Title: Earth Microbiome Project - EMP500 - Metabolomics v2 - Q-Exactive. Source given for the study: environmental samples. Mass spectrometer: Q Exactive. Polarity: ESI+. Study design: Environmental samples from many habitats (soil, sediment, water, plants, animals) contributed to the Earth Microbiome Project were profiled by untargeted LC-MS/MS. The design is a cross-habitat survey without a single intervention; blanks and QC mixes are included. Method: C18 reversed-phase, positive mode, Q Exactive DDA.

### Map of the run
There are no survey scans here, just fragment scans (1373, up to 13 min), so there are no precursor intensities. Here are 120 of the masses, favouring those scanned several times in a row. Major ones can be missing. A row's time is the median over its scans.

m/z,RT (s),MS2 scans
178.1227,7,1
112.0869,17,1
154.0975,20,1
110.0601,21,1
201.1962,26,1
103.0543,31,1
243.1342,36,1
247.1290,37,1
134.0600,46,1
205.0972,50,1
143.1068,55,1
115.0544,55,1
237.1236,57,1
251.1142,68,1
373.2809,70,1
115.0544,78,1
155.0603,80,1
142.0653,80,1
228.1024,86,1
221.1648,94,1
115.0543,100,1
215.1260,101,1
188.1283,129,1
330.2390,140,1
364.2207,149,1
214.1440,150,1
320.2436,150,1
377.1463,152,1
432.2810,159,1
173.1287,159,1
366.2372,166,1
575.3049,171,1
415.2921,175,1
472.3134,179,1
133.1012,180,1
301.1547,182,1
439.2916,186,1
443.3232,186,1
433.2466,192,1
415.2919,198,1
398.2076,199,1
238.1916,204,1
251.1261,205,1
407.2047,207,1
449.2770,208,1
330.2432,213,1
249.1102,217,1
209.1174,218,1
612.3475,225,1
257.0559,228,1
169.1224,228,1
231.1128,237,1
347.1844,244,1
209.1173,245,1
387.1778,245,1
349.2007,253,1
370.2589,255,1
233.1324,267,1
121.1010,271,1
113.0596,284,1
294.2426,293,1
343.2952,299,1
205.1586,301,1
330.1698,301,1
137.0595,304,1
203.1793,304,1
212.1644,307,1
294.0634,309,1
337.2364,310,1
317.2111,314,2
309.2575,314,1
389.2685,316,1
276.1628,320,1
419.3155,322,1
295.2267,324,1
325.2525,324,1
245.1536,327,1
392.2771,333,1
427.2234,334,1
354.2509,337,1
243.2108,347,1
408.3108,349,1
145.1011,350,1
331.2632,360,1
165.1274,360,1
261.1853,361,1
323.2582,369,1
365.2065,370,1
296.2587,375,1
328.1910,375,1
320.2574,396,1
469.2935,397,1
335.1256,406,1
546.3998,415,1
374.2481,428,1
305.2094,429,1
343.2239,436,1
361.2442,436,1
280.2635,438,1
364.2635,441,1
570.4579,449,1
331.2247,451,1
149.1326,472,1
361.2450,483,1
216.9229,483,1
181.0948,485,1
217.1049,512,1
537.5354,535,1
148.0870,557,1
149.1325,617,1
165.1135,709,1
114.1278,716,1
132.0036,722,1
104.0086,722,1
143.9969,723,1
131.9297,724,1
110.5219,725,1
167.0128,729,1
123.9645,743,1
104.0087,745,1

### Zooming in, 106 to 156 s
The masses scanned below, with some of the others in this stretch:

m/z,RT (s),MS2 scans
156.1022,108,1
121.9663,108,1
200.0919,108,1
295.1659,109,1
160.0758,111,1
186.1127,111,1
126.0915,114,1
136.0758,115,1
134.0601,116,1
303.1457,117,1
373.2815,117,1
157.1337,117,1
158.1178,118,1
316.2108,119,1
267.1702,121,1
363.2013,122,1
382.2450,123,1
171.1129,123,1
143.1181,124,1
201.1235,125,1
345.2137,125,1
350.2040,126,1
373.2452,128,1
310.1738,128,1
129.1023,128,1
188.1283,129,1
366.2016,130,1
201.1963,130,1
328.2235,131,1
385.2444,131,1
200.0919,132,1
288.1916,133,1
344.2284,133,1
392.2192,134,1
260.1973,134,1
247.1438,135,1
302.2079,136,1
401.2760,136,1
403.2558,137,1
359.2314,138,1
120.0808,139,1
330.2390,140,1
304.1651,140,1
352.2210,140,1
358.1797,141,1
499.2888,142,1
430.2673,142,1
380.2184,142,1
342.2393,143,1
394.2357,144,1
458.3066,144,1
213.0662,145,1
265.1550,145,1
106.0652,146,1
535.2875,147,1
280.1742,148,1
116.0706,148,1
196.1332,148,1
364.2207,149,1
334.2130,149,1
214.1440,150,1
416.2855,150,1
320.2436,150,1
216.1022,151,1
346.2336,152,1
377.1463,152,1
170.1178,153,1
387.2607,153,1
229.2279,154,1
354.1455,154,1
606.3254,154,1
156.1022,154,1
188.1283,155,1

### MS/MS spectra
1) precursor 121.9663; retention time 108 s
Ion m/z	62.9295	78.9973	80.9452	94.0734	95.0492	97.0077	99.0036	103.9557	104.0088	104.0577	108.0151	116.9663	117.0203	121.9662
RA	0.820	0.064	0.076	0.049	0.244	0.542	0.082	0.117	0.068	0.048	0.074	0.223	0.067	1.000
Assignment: Precursor loses H2O to 103.9557.

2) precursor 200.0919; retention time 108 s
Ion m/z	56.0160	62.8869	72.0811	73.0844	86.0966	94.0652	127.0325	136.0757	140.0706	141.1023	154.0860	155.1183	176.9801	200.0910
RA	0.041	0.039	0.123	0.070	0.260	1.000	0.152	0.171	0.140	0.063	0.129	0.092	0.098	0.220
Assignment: Likely formula C9H13NO4 ([M+H]+, ion C9H14NO4+). Confidence 0.88.
Peak assignments:
  72.0811: C4H10N+
  86.0966: C5H12N+
  94.0652: C6H8N+
  136.0757: C8H10NO+ (loss of CH2O2 + H2O)
  140.0706: C7H10NO2+ (loss of C2H4O2)
  154.0860: C8H12NO2+ (loss of CH2O2)
  200.0910: C9H14NO4+ (precursor)

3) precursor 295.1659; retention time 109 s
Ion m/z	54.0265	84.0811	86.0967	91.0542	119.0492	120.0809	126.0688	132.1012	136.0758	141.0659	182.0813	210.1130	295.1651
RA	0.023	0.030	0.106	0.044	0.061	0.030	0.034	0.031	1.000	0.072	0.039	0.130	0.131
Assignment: H-Tyr-Leu-OH, CC(C)CC(NC(=O)C(N)Cc1ccc(O)cc1)C(=O)O or a close isomer (C15H22N2O4, [M+H]+). Confidence 0.91. Likely class: Carboxylic acids and derivatives.
Peak assignments:
  86.0967: C5H12N+
  91.0542: C7H7+
  119.0492: C8H7O+
  136.0758: C8H10NO+
  141.0659: C6H9N2O2+
  210.1130: C11H16NO3+ (loss of C4H7NO)
  295.1651: C15H23N2O4+ (precursor)
Chance of each structure for C15H22N2O4 [M+H]+:
  H-Tyr-Leu-OH, CC(C)CC(NC(=O)C(N)Cc1ccc(O)cc1)C(=O)O, p=39%
  H-Tyr-Ile-OH, CCC(C)C(NC(=O)C(N)Cc1ccc(O)cc1)C(=O)O, p=9%
  not listed, p=52%

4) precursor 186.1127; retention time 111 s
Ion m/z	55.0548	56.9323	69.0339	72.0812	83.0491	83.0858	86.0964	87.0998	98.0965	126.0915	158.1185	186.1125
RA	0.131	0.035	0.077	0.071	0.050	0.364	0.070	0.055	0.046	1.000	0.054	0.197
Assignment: Ion formula C9H16NO3+; adduct and structure open. Confidence 0.99.
Peak assignments:
  55.0548: C4H7+
  69.0339: C4H5O+
  72.0812: C4H10N+
  83.0491: C5H7O+
  83.0858: C6H11+
  86.0964: C5H12N+
  98.0965: C6H12N+ (loss of C3H4O3)
  126.0915: C7H12NO+ (loss of C2H4O2)
  158.1185: C8H16NO2+ (loss of CO)
  186.1125: C9H16NO3+ (precursor)

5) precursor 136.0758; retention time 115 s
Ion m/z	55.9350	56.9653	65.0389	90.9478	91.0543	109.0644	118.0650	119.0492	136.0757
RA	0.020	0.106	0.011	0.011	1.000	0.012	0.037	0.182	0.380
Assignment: Ion formula C8H10NO+; adduct and structure open. Confidence 1.00. Likely class: Phenols.
Peak assignments:
  91.0543: C7H7+ (loss of CH3NO)
  119.0492: C8H7O+ (loss of NH3)
  136.0757: C8H10NO+ (precursor)

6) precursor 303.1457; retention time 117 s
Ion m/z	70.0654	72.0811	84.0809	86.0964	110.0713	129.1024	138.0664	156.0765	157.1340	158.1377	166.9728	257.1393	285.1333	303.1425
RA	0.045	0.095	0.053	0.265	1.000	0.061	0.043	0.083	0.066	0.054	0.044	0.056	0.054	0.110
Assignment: Tentatively Histidinyl-Phenylalanine, NC(Cc1cnc[nH]1)C(=O)NC(Cc1ccccc1)C(=O)O or a related isomer (C15H18N4O3, [M+H]+). Confidence 0.51. Likely class: Carboxylic acids and derivatives.
Peak assignments:
  70.0654: C4H8N+
  72.0811: C4H10N+
  84.0809: C5H10N+
  86.0964: C5H12N+
  110.0713: C5H8N3+
  129.1024: C6H13N2O+
  138.0664: C6H8N3O+
  156.0765: C6H10N3O2+
  257.1393: C14H17N4O+ (loss of CH2O2)
  303.1425: C15H19N4O3+ (precursor)
Chance of each structure for C15H18N4O3 [M+H]+:
  Histidinyl-Phenylalanine, NC(Cc1cnc[nH]1)C(=O)NC(Cc1ccccc1)C(=O)O, p=17%
  Phe-his, NC(Cc1ccccc1)C(=O)NC(Cc1cnc[nH]1)C(=O)O, p=5%
  not listed, p=78%

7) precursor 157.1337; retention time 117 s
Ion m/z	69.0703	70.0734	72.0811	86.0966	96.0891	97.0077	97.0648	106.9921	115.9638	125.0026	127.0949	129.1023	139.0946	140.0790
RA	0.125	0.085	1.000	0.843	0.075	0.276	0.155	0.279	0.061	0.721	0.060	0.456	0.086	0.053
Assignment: Ion formula C8H17N2O+; adduct and structure open. Confidence 0.99.
Peak assignments:
  69.0703: C5H9+ (loss of C3H8N2O)
  72.0811: C4H10N+ (loss of C4H7NO)
  86.0966: C5H12N+ (loss of C3H5NO)
  97.0648: C6H9O+ (loss of C2H8N2)
  129.1023: C6H13N2O+ (loss of C2H4)

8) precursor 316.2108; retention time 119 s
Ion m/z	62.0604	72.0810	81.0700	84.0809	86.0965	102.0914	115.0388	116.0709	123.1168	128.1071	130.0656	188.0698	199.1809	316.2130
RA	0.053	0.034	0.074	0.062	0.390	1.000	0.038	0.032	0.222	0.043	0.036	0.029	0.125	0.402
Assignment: Likely formula C16H29NO5 ([M+H]+, ion C16H30NO5+). Confidence 0.94. Likely class: Fatty Acyls.
Peak assignments:
  62.0604: C2H8NO+
  81.0700: C6H9+
  84.0809: C5H10N+
  86.0965: C5H12N+
  102.0914: C5H12NO+
  123.1168: C9H15+
  128.1071: C7H14NO+
  316.2130: C16H30NO5+ (precursor)
Chance of each structure for C16H29NO5 [M+H]+:
  COC(=O)CCC(=O)OCCN1C(C)(C)CC(O)CC1(C)C, p=10%
  CC1(C)CC(OC(=O)CCCC(=O)O)CC(C)(C)N1CCO (in silico), p=4%
  COC(=O)CCC(=O)OC1CC(C)(C)N(CCO)C(C)(C)C1 (in silico), p=4%
  not listed, p=82%

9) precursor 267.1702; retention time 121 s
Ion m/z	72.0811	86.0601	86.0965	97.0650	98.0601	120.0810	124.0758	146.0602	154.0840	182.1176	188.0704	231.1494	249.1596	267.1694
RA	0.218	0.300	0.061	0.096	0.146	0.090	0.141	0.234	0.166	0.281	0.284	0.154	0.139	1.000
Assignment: Tentative composition C14H23N2O3+. Confidence 0.77.
Peak assignments:
  72.0811: C4H10N+
  86.0601: C4H8NO+
  86.0965: C5H12N+
  97.0650: C6H9O+
  98.0601: C5H8NO+
  120.0810: C8H10N+
  124.0758: C7H10NO+
  146.0602: C9H8NO+
  182.1176: C10H16NO2+ (loss of C4H7NO)
  231.1494: C14H19N2O+ (loss of 2 H2O)
  249.1596: C14H21N2O2+ (loss of H2O)
  267.1694: C14H23N2O3+ (precursor)

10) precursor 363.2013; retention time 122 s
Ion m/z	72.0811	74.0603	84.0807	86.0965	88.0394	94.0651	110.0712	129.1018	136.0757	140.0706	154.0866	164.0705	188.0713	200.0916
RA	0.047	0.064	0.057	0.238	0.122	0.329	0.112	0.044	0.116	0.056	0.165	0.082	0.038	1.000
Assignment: Fragments with one fitting formula: 154.0866 C8H12NO2+, 140.0706 C7H10NO2+, 136.0757 C8H10NO+, 110.0712 C5H8N3+, 94.0651 C6H8N+, 88.0394 C3H6NO2+, 86.0965 C5H12N+, 84.0807 C5H10N+, 74.0603 C3H8NO+.

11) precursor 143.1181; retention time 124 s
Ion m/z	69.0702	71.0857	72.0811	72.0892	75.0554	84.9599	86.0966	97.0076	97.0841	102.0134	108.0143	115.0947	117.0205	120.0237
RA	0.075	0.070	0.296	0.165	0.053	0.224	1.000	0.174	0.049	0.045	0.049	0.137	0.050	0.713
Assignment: Tentative composition C7H15N2O+. May be an in-source fragment. Much of the strong signal is not assigned to this ion.

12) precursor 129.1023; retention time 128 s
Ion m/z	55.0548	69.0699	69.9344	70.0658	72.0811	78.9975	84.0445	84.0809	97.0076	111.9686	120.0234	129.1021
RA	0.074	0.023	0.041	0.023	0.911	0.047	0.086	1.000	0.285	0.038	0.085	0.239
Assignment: Ion formula C6H13N2O+; adduct and structure open. Confidence 0.99.
Peak assignments:
  55.0548: C4H7+ (loss of C2H6N2O)
  72.0811: C4H10N+ (loss of C2H3NO)
  84.0445: C4H6NO+ (loss of C2H7N)
  84.0809: C5H10N+ (loss of CH3NO)
  129.1021: C6H13N2O+ (precursor)

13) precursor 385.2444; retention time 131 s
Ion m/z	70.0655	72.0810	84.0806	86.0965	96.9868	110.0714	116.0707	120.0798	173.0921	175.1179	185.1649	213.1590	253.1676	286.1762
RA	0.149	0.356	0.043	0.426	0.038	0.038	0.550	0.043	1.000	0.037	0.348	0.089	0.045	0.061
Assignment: Likely formula C18H32N4O5 ([M+H]+, ion C18H33N4O5+). Confidence 0.98. Likely class: Polypeptides.
Peak assignments:
  70.0655: C4H8N+
  72.0810: C4H10N+
  84.0806: C5H10N+
  86.0965: C5H12N+
  116.0707: C5H10NO2+
  173.0921: C7H13N2O3+
  185.1649: C10H21N2O+
  213.1590: C11H21N2O2+
  286.1762: C13H24N3O4+ (loss of C5H9NO)

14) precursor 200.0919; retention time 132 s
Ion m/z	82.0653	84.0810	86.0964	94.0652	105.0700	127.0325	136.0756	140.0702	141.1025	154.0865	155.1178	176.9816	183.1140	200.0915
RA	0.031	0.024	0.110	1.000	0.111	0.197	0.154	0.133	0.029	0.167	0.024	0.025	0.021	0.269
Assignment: Likely formula C9H13NO4 ([M+H]+, ion C9H14NO4+). Confidence 0.90.
Peak assignments:
  86.0964: C5H12N+
  94.0652: C6H8N+
  105.0700: C8H9+ (loss of CH5NO4)
  136.0756: C8H10NO+ (loss of CH2O2 + H2O)
  140.0702: C7H10NO2+ (loss of C2H4O2)
  154.0865: C8H12NO2+ (loss of CH2O2)
  200.0915: C9H14NO4+ (precursor)

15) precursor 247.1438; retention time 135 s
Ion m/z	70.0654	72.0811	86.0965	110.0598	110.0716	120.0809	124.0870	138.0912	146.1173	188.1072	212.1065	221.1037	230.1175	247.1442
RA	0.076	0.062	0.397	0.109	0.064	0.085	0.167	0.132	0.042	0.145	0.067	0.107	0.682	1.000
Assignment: Tentative composition C14H19N2O2+. Confidence 0.74.
Peak assignments:
  70.0654: C4H8N+
  72.0811: C4H10N+
  86.0965: C5H12N+
  110.0598: C6H8NO+
  120.0809: C8H10N+
  138.0912: C8H12NO+
  188.1072: C12H14NO+ (loss of C2H5NO)
  212.1065: C14H14NO+ (loss of H2O + NH3)
  230.1175: C14H16NO2+ (loss of NH3)
  247.1442: C14H19N2O2+ (precursor)

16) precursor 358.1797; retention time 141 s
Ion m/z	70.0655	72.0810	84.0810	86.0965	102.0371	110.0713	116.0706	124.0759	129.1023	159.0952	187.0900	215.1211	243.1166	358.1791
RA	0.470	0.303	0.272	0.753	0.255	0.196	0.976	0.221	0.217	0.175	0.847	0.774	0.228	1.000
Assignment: Ion formula C16H28N3O4S+; adduct and structure open. Confidence 0.98. Likely class: Carboxylic acids and derivatives.
Peak assignments:
  70.0655: C4H8N+
  72.0810: C4H10N+
  84.0810: C5H10N+
  86.0965: C5H12N+
  102.0371: C4H8NS+
  110.0713: C5H8N3+
  116.0706: C5H10NO2+
  124.0759: C7H10NO+
  129.1023: C6H13N2O+
  159.0952: C7H15N2S+
  187.0900: C8H15N2OS+
  215.1211: C10H19N2OS+
  243.1166: C11H19N2O2S+
  358.1791: C16H28N3O4S+ (precursor)

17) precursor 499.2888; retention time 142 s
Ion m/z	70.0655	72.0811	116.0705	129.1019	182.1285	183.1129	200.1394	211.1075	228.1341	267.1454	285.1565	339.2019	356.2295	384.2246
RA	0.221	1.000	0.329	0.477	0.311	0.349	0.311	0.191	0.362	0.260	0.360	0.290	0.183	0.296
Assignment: Likely formula C22H38N6O7 ([M+H]+, ion C22H39N6O7+). Confidence 0.84. Likely class: Polypeptides.
Peak assignments:
  70.0655: C4H8N+
  72.0811: C4H10N+
  116.0705: C5H10NO2+
  129.1019: C6H13N2O+
  182.1285: C9H16N3O+
  183.1129: C9H15N2O2+
  200.1394: C9H18N3O2+
  211.1075: C10H15N2O3+
  228.1341: C10H18N3O3+
  267.1454: C12H19N4O3+
  285.1565: C12H21N4O4+
  339.2019: C16H27N4O4+
  356.2295: C16H30N5O4+
  384.2246: C17H30N5O5+
Chance of each structure for C22H38N6O7 [M+H]+:
  CC(C)C(NC(=O)C(N)CCC(N)=O)C(=O)NCC(=O)NC(C(=O)N1CCCC1C(=O)O)C(C)C (in silico), p=12%
  not listed, p=88%

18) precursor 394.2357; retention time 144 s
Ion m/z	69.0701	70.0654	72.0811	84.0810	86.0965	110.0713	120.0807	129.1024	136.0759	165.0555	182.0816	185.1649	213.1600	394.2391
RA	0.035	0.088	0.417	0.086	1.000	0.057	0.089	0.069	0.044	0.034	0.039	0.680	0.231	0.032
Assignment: Likely formula C20H31N3O5 ([M+H]+, ion C20H32N3O5+). Confidence 0.99. Likely class: Polypeptides.
Peak assignments:
  70.0654: C4H8N+
  72.0811: C4H10N+
  84.0810: C5H10N+
  86.0965: C5H12N+
  110.0713: C5H8N3+
  120.0807: C8H10N+
  129.1024: C6H13N2O+
  136.0759: C8H10NO+
  185.1649: C10H21N2O+
  213.1600: C11H21N2O2+
Chance of each structure for C20H31N3O5 [M+H]+:
  Ile-Val-Tyr, CCC(C)C(N)C(=O)NC(C(=O)NC(Cc1ccc(O)cc1)C(=O)O)C(C)C, p=6%
  Val-Ile-Tyr, CCC(C)C(NC(=O)C(N)C(C)C)C(=O)NC(Cc1ccc(O)cc1)C(=O)O, p=5%
  not listed, p=89%

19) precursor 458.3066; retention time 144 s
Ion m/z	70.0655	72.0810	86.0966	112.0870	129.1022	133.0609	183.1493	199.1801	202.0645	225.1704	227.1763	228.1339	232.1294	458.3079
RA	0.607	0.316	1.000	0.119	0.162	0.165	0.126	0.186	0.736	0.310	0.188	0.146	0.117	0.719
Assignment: Fragments with one fitting formula: 129.1022 C6H13N2O+, 112.0870 C5H10N3+, 86.0966 C5H12N+, 72.0810 C4H10N+, 70.0655 C4H8N+.

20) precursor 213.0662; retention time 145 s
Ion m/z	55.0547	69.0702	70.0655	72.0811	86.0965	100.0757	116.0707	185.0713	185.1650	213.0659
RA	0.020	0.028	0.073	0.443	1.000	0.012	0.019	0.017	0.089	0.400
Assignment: Ion formula C12H9N2O2+; adduct and structure open. A better scan would help confirm this. Much of the strong signal is not assigned to this ion.

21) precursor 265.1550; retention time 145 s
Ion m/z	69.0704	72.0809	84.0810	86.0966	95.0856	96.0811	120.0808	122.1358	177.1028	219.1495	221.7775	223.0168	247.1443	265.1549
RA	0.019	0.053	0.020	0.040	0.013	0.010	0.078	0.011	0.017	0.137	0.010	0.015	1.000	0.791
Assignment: Ion formula C14H21N2O3+; adduct and structure open. Confidence 1.00.
Peak assignments:
  72.0809: C4H10N+
  86.0966: C5H12N+
  120.0808: C8H10N+
  219.1495: C13H19N2O+ (loss of CH2O2)
  247.1443: C14H19N2O2+ (loss of H2O)
  265.1549: C14H21N2O3+ (precursor)
Chance of each structure for C14H20N2O3 [M+H]+:
  CC(C)C(NC(=O)CNCc1ccccc1)C(=O)O, p=5%
  Phenylalanylvaline, CC(C)C(NC(=O)C(N)Cc1ccccc1)C(=O)O, p=4%
  Valylphenylalanine, CC(C)C(N)C(=O)NC(Cc1ccccc1)C(=O)O, p=4%
  not listed, p=87%

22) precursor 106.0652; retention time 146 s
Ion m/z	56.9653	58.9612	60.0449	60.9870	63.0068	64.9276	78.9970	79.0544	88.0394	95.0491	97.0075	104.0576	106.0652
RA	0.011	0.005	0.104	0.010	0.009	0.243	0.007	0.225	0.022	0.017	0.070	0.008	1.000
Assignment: Ion formula C7H8N+; adduct and structure open.

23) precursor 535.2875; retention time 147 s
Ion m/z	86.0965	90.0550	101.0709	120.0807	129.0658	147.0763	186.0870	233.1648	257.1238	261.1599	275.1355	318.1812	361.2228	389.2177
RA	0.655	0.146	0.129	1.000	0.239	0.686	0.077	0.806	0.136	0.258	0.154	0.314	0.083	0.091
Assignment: Likely formula C25H38N6O7 ([M+H]+, ion C25H39N6O7+). Confidence 0.95. Likely class: Polypeptides.
Peak assignments:
  86.0965: C5H12N+
  90.0550: C3H8NO2+
  101.0709: C4H9N2O+
  120.0807: C8H10N+
  129.0658: C5H9N2O2+
  147.0763: C5H11N2O3+
  186.0870: C7H12N3O3+
  233.1648: C14H21N2O+
  257.1238: C10H17N4O4+
  261.1599: C15H21N2O2+
  275.1355: C10H19N4O5+
  318.1812: C17H24N3O3+
  389.2177: C20H29N4O4+

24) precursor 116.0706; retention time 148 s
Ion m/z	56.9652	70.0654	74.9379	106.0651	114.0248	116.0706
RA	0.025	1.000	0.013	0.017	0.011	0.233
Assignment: Likely formula C5H9NO2 ([M+H]+, ion C5H10NO2+). Confidence 0.90. Likely class: Carboxylic acids and derivatives.
Peak assignments:
  70.0654: C4H8N+ (loss of CH2O2)
  116.0706: C5H10NO2+ (precursor)
Chance of each structure for C5H9NO2 [M+H]+:
  Proline, O=C(O)C1CCCN1, p=32%
  Allylglycine, C=CCC(N)C(=O)O, p=5%
  not listed, p=63%

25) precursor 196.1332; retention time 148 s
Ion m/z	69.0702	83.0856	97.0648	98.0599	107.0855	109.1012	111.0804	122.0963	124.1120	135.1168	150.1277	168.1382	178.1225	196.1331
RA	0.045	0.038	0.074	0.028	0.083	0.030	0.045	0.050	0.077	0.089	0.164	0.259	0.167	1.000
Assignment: Ion formula C11H18NO2+; adduct and structure open. Confidence 0.99.
Peak assignments:
  69.0702: C5H9+
  83.0856: C6H11+
  97.0648: C6H9O+ (loss of C5H9NO)
  98.0599: C5H8NO+ (loss of C6H10O)
  107.0855: C8H11+ (loss of C3H7NO2)
  109.1012: C8H13+ (loss of C3H5NO2)
  111.0804: C7H11O+ (loss of C4H7NO)
  122.0963: C8H12N+ (loss of C3H6O2)
  124.1120: C8H14N+ (loss of C3H4O2)
  135.1168: C10H15+ (loss of CH3NO2)
  150.1277: C10H16N+ (loss of CH2O2)
  168.1382: C10H18NO+ (loss of CO)
  178.1225: C11H16NO+ (loss of H2O)
  196.1331: C11H18NO2+ (precursor)

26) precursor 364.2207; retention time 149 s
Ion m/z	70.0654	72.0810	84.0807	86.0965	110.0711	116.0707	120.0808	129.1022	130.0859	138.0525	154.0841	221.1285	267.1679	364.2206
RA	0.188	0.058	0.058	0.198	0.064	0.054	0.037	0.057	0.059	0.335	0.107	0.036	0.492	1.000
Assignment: Likely formula C17H31N3O4 ([M+Na]+, ion C17H31N3NaO4+). Confidence 0.95.
Peak assignments:
  70.0654: C4H8N+
  72.0810: C4H10N+
  84.0807: C5H10N+
  86.0965: C5H12N+
  110.0711: C5H8N3+
  116.0707: C5H10NO2+
  120.0808: C8H10N+
  129.1022: C6H13N2O+
  130.0859: C6H12NO2+
  138.0525: C5H9NNaO2+
  154.0841: C6H13NNaO2+
  221.1285: C12H17N2O2+
  267.1679: C12H24N2NaO3+ (loss of C5H7NO)
  364.2206: C17H31N3NaO4+ (precursor)
Chance of each structure for C17H31N3O4 [M+Na]+:
  Ile-Leu-Pro, CCC(C)C(N)C(=O)NC(CC(C)C)C(=O)N1CCCC1C(=O)O, p=6%
  Ile-Ile-Pro, CCC(C)C(N)C(=O)NC(C(=O)N1CCCC1C(=O)O)C(C)CC, p=5%
  not listed, p=89%

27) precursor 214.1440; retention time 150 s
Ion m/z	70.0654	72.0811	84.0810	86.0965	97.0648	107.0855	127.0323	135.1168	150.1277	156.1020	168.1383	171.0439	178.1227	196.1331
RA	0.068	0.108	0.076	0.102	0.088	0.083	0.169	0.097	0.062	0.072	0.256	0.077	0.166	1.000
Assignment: Likely formula C11H19NO3 ([M+H]+, ion C11H20NO3+). Confidence 0.83.
Peak assignments:
  70.0654: C4H8N+
  72.0811: C4H10N+
  84.0810: C5H10N+
  86.0965: C5H12N+
  97.0648: C6H9O+
  107.0855: C8H11+
  135.1168: C10H15+ (loss of CH5NO3)
  150.1277: C10H16N+ (loss of CH2O2 + H2O)
  156.1020: C8H14NO2+ (loss of C3H6O)
  168.1383: C10H18NO+ (loss of CH2O2)
  178.1227: C11H16NO+ (loss of 2 H2O)
  196.1331: C11H18NO2+ (loss of H2O)

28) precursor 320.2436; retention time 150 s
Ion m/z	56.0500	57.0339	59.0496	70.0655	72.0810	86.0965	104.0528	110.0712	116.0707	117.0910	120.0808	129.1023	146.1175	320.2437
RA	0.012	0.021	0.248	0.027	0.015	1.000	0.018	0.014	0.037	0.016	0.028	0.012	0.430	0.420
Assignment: Tentative composition C16H34NO5+. Another ion of the same compound would help confirm this. Confidence 0.56.
Peak assignments:
  59.0496: C3H7O+
  86.0965: C5H12N+
  146.1175: C7H16NO2+
  320.2437: C16H34NO5+ (precursor)

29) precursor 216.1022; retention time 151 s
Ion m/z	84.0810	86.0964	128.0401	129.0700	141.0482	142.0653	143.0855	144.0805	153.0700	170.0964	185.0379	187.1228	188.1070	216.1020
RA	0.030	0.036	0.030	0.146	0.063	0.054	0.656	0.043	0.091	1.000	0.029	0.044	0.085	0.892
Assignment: Likely formula C13H13NO2 ([M+H]+, ion C13H14NO2+). Confidence 0.84.
Peak assignments:
  129.0700: C10H9+ (loss of C3H5NO2)
  142.0653: C10H8N+ (loss of C3H6O2)
  143.0855: C11H11+ (loss of C2H3NO2)
  144.0805: C10H10N+ (loss of C3H4O2)
  153.0700: C12H9+ (loss of CH5NO2)
  170.0964: C12H12N+ (loss of CH2O2)
  188.1070: C12H14NO+ (loss of CO)
  216.1020: C13H14NO2+ (precursor)

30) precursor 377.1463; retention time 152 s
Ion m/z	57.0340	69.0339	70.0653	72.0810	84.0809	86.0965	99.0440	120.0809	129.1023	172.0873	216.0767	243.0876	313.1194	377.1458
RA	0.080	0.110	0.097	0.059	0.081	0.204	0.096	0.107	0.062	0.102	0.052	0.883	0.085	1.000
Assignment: Tentative: Riboflavin (C17H20N4O6, [M+H]+), Cc1cc2nc3c(O)nc(=O)nc-3n(CC(O)C(O)C(O)CO)c2cc1C, or a close isomer. (Organoheterocyclic compounds > Pteridines and derivatives).
Peak assignments:
  57.0340: C3H5O+
  69.0339: C4H5O+
  99.0440: C5H7O2+
  172.0873: C10H10N3+
  216.0767: C11H10N3O2+
  243.0876: C12H11N4O2+
  377.1458: C17H21N4O6+ (precursor)

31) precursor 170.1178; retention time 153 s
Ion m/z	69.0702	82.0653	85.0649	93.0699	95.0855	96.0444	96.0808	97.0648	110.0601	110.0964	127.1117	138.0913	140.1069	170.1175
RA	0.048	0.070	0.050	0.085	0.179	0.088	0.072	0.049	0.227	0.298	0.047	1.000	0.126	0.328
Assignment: Ion formula C9H16NO2+; adduct and structure open. Confidence 1.00.
Peak assignments:
  69.0702: C5H9+
  82.0653: C5H8N+ (loss of C4H8O2)
  85.0649: C5H9O+ (loss of C4H7NO)
  93.0699: C7H9+ (loss of C2H7NO2)
  95.0855: C7H11+ (loss of C2H5NO2)
  96.0444: C5H6NO+ (loss of C4H10O)
  96.0808: C6H10N+ (loss of C3H6O2)
  97.0648: C6H9O+ (loss of C3H7NO)
  110.0601: C6H8NO+ (loss of C3H8O)
  110.0964: C7H12N+ (loss of C2H4O2)
  127.1117: C8H15O+ (loss of HNCO)
  138.0913: C8H12NO+ (loss of CH4O)
  140.1069: C8H14NO+ (loss of CH2O)
  170.1175: C9H16NO2+ (precursor)

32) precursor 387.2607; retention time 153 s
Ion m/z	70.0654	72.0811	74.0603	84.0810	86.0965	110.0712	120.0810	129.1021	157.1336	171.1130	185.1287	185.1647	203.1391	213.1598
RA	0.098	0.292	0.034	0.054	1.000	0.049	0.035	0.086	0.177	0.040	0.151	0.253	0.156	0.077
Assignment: Likely formula C18H34N4O5 ([M+H]+, ion C18H35N4O5+). Confidence 0.98. Likely class: Polypeptides.
Peak assignments:
  70.0654: C4H8N+
  72.0811: C4H10N+
  84.0810: C5H10N+
  86.0965: C5H12N+
  110.0712: C5H8N3+
  129.1021: C6H13N2O+
  157.1336: C8H17N2O+
  171.1130: C8H15N2O2+
  185.1287: C9H17N2O2+
  185.1647: C10H21N2O+
  203.1391: C9H19N2O3+
  213.1598: C11H21N2O2+

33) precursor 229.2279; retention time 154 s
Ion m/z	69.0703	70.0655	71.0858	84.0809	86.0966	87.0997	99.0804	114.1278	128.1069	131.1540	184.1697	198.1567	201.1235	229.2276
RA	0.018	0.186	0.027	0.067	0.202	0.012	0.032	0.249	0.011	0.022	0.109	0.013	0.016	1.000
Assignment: Likely formula C13H28N2O ([M+H]+, ion C13H29N2O+). Confidence 0.95.
Peak assignments:
  69.0703: C5H9+
  70.0655: C4H8N+
  71.0858: C5H11+
  84.0809: C5H10N+
  86.0966: C5H12N+
  99.0804: C6H11O+
  114.1278: C7H16N+
  128.1069: C7H14NO+
  131.1540: C7H19N2+ (loss of C6H10O)
  184.1697: C11H22NO+ (loss of C2H7N)
  229.2276: C13H29N2O+ (precursor)

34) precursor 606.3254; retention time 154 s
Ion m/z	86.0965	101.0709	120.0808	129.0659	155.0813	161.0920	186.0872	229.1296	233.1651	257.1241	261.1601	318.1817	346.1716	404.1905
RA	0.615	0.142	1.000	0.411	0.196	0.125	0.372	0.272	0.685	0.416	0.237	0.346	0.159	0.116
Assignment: Likely formula C28H43N7O8 ([M+H]+, ion C28H44N7O8+). Confidence 0.96. Likely class: Polypeptides.
Peak assignments:
  86.0965: C5H12N+
  101.0709: C4H9N2O+
  120.0808: C8H10N+
  129.0659: C5H9N2O2+
  155.0813: C7H11N2O2+
  161.0920: C6H13N2O3+
  186.0872: C7H12N3O3+
  229.1296: C9H17N4O3+
  233.1651: C14H21N2O+
  261.1601: C15H21N2O2+
  318.1817: C17H24N3O3+
  346.1716: C13H24N5O6+

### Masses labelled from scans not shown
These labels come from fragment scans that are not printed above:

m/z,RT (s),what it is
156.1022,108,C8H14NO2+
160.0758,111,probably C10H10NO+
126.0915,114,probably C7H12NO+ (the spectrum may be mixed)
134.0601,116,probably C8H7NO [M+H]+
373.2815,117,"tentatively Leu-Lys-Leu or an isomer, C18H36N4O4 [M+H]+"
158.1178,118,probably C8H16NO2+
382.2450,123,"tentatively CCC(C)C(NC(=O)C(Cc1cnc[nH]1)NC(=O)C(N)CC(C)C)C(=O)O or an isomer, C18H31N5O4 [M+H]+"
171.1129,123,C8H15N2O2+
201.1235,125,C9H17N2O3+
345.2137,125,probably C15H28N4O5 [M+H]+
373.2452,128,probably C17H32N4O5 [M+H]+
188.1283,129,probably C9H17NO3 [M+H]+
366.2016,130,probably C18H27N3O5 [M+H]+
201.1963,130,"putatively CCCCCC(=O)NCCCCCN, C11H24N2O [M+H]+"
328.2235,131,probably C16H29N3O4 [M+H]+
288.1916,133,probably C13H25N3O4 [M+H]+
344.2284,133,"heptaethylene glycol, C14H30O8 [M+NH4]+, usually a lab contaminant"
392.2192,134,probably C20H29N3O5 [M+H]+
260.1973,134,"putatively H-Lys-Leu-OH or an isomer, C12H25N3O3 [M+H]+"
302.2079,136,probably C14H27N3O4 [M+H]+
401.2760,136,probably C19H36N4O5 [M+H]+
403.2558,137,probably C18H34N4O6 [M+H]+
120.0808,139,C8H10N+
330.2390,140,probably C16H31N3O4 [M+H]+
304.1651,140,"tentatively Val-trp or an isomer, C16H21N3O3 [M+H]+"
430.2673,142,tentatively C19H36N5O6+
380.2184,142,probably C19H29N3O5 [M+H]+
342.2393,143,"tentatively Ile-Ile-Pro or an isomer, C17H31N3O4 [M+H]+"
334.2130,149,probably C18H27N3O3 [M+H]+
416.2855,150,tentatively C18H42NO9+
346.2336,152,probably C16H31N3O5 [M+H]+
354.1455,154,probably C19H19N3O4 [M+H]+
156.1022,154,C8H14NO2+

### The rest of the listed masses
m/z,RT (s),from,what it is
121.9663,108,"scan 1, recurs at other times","unassigned (perhaps background, or a peak's tail)"
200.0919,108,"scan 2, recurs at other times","probably C9H13NO4 [M+H]+ (perhaps background, or a peak's tail)"
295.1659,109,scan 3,"H-Tyr-Leu-OH or an isomer, C15H22N2O4 [M+H]+"
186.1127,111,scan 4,C9H16NO3+
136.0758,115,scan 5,C8H10NO+
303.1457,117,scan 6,"tentatively Histidinyl-Phenylalanine or an isomer, C15H18N4O3 [M+H]+"
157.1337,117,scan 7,C8H17N2O+
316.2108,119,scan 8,probably C16H29NO5 [M+H]+
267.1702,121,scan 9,tentatively C14H23N2O3+
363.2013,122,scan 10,unassigned
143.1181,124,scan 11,tentatively C7H15N2O+ (the spectrum may be mixed)
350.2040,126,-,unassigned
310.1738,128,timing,probably [M+Na]+ of the molecule that gives 288.1916 (C13H25N3O4)
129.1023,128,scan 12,C6H13N2O+
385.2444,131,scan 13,probably C18H32N4O5 [M+H]+
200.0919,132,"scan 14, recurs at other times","probably C9H13NO4 [M+H]+ (perhaps background, or a peak's tail)"
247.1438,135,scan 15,tentatively C14H19N2O2+
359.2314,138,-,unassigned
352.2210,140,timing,probably [M+Na]+ of the molecule that gives 330.2390 (C16H31N3O4)
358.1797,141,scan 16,C16H28N3O4S+
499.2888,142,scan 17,probably C22H38N6O7 [M+H]+
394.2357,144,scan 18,probably C20H31N3O5 [M+H]+
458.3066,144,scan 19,unassigned
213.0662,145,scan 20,probably C12H9N2O2+ (the spectrum may be mixed)
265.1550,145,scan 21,C14H21N2O3+
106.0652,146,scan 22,probably C7H8N+
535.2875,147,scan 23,probably C25H38N6O7 [M+H]+
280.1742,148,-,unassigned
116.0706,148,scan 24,probably C5H9NO2 [M+H]+
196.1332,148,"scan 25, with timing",probably [M+H-H2O]+ of the molecule that gives 214.1440 (C11H19NO3)
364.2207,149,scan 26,probably C17H31N3O4 [M+Na]+
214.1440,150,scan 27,probably C11H19NO3 [M+H]+
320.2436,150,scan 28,tentatively C16H34NO5+
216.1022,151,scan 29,probably C13H13NO2 [M+H]+
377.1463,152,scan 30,"tentatively Riboflavin or an isomer, C17H20N4O6 [M+H]+"
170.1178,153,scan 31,C9H16NO2+
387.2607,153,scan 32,probably C18H34N4O5 [M+H]+
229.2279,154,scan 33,probably C13H28N2O [M+H]+
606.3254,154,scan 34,probably C28H43N7O8 [M+H]+
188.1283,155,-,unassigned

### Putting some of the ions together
- At 133 s, 2 masses probably come from one molecule, C13H25N3O4: 288.1916 [M+H]+ and 310.1738 [M+Na]+.
- At 140 s, 2 masses probably come from one molecule, C16H31N3O4: 330.2390 [M+H]+ and 352.2210 [M+Na]+.
- At 150 s, 2 masses probably come from one molecule, C11H19NO3: 214.1440 [M+H]+ and 196.1332 [M+H-H2O]+.